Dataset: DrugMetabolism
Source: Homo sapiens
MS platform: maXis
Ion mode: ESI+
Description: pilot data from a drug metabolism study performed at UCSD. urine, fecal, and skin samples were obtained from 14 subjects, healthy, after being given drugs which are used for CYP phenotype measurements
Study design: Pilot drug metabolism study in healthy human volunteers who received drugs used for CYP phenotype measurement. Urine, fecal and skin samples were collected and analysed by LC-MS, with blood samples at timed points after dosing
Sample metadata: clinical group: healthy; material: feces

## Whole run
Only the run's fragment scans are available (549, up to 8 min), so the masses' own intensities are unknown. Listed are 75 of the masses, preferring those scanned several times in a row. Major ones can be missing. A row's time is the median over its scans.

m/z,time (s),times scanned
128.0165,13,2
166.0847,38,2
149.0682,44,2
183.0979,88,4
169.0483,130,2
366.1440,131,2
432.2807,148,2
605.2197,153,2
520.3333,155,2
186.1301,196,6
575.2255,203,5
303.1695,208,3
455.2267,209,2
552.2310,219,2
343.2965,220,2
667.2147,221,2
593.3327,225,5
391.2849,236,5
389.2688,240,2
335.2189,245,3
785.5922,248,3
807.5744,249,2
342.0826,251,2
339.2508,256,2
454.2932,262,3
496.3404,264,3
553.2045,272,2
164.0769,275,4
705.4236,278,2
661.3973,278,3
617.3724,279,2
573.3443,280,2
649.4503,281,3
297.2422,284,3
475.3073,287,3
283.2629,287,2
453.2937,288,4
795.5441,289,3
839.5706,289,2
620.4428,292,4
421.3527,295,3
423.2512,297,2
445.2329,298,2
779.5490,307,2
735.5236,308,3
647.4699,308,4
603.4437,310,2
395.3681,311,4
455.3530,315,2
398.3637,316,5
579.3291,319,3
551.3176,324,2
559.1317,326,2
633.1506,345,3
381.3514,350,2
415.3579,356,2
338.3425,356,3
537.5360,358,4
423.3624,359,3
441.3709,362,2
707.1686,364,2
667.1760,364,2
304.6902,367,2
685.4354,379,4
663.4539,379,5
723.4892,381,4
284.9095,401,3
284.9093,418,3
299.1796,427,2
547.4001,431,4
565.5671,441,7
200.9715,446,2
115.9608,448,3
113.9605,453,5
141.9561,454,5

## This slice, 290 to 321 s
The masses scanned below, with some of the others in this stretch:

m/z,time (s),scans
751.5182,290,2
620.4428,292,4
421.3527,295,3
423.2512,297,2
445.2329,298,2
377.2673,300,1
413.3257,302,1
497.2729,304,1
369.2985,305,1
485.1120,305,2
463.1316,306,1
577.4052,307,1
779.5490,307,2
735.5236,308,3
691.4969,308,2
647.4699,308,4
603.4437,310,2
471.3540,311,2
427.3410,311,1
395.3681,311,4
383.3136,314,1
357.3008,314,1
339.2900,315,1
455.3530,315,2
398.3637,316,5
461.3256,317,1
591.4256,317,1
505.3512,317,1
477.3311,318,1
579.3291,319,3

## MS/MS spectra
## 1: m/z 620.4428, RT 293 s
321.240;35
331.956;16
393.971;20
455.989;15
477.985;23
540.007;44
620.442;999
Best ion formula, uncertain: C32H62NO10+. The call may need more than this one scan.

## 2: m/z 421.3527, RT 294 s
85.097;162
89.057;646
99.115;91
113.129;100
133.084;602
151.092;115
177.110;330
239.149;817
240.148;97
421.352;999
C23H49O6+; most likely C23H48O6 as [M+H]+. No structure assigned. This scan alone may not settle the call.
Possible structures for C23H48O6 [M+H]+ (probability):
- 0.32 2-[2-[2-[2-(2-tridecoxyethoxy)ethoxy]ethoxy]ethoxy]ethanol, CCCCCCCCCCCCCOCCOCCOCCOCCOCCO
- 0.04 CCCCCCCC(CCCCC)OCCOCCOCCOCCOCCO
- 0.04 CCCCCCCCC(CCCC)OCCOCCOCCOCCOCCO
- 0.60 none of these

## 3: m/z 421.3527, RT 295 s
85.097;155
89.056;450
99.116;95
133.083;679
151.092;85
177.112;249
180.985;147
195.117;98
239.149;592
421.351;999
Ion formula C23H49O6+; adduct and structure open. This scan alone may not settle the call.

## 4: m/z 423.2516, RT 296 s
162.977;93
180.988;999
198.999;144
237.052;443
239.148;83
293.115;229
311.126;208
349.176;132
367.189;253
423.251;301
Precursor loses C4H8 to 367.189. [M+H]+ of C20H39O7P, probably dibutyl 2-dibutoxyphosphorylbutanedioate, CCCCOC(=O)CC(C(=O)OCCCC)P(=O)(OCCCC)OCCCC.
Possible structures for C20H39O7P [M+H]+ (probability):
- 0.76 dibutyl 2-dibutoxyphosphorylbutanedioate, CCCCOC(=O)CC(C(=O)OCCCC)P(=O)(OCCCC)OCCCC
- 0.24 none of these

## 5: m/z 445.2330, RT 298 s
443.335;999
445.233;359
Comes out with scan 4, and together they fit one molecule, C20H39O7P, as [M+H]+ there and [M+Na]+ here. So this ion is probably C20H39NaO7P+.

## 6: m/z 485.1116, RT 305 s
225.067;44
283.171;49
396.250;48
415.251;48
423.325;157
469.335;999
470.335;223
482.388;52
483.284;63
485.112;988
Best ion formula, uncertain: C23H21F3N2NaO3S+. This ion alone may not settle the call. Some main peaks are unassigned, so the spectrum may be mixed.

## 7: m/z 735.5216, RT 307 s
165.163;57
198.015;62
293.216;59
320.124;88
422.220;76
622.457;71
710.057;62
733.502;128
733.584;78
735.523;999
Best ion formula, uncertain: C37H76NaO12+. This ion alone may not settle the call.

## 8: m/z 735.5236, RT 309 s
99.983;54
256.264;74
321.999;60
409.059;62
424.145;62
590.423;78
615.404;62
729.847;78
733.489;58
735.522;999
Best ion formula, uncertain: C37H76NaO12+. This ion alone may not settle the call.

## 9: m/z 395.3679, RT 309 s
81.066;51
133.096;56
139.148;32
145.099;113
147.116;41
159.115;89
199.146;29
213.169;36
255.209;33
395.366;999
Best ion formula, uncertain: C29H47+. Class: Steroids and steroid derivatives.
Possible structures (probability):
- 0.19 Ikshusterol, CCC(CCC(C)C1CCC2C3C(O)C=C4CC(O)CCC4(C)C3CCC12C)C(C)C as [M+H-2H2O]+
- 0.04 Stigmast-4-ene-3,6-diol, CCC(CCC(C)C1CCC2C3CC(O)C4=CC(O)CCC4(C)C3CCC12C)C(C)C as [M+H-2H2O]+
- 0.04 CCC(CCC(C)C1CCC2C3C=CC4=CC=CCC4(C)C3CCC12C)C(C)C as [M+H]+
- 0.73 none of these

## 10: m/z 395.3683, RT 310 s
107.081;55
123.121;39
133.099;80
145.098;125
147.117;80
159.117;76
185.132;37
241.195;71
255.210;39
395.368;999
Best ion formula, uncertain: C29H47+. This scan alone may not settle the call.

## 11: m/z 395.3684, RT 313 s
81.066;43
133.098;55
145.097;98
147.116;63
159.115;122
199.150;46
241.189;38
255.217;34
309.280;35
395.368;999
Best ion formula, uncertain: C29H47+. This scan alone may not settle the call.

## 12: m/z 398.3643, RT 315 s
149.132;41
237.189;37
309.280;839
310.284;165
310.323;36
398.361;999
Best ion formula, uncertain: C24H48NO3+. This scan alone may not settle the call.

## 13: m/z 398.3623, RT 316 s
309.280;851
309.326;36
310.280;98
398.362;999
Best ion formula, uncertain: C24H48NO3+. This scan alone may not settle the call.

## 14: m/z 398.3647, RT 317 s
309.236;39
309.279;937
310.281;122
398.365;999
Best ion formula, uncertain: C24H48NO3+. This scan alone may not settle the call.

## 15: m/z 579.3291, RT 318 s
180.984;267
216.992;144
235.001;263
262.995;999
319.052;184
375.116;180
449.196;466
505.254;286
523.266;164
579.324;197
Precursor loses C4H8 to 523.266. Best ion formula, uncertain: C28H52O10P+. This ion alone may not settle the call.

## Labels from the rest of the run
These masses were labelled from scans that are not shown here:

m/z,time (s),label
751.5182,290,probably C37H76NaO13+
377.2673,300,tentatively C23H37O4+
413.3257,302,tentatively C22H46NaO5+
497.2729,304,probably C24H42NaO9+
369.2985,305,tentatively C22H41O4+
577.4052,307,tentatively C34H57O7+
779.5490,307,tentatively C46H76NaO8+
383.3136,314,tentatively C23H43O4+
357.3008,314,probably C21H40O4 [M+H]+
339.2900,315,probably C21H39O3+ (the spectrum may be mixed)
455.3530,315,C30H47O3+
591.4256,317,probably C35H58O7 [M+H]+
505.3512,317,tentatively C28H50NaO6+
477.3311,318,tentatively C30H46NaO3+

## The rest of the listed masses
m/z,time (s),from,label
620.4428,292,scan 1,tentatively C32H62NO10+
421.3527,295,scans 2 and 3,probably C23H48O6 [M+H]+
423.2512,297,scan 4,"likely dibutyl 2-dibutoxyphosphorylbutanedioate, C20H39O7P [M+H]+, usually a lab contaminant"
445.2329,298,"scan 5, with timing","probably [M+Na]+ of the molecule that gives 423.2512 (likely dibutyl 2-dibutoxyphosphorylbutanedioate), usually a lab contaminant"
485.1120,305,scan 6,tentatively C23H21F3N2NaO3S+ (the spectrum may be mixed)
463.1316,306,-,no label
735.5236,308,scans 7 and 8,tentatively C37H76NaO12+
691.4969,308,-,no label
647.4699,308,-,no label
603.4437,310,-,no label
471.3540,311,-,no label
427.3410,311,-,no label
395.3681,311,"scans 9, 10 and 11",tentatively C29H47+
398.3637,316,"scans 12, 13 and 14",tentatively C24H48NO3+
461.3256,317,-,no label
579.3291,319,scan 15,tentatively C28H52O10P+

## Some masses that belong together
- At 297 s, 2 masses probably come from one molecule, likely dibutyl 2-dibutoxyphosphorylbutanedioate (C20H39O7P), usually a lab contaminant: 423.2512 [M+H]+ and 445.2329 [M+Na]+.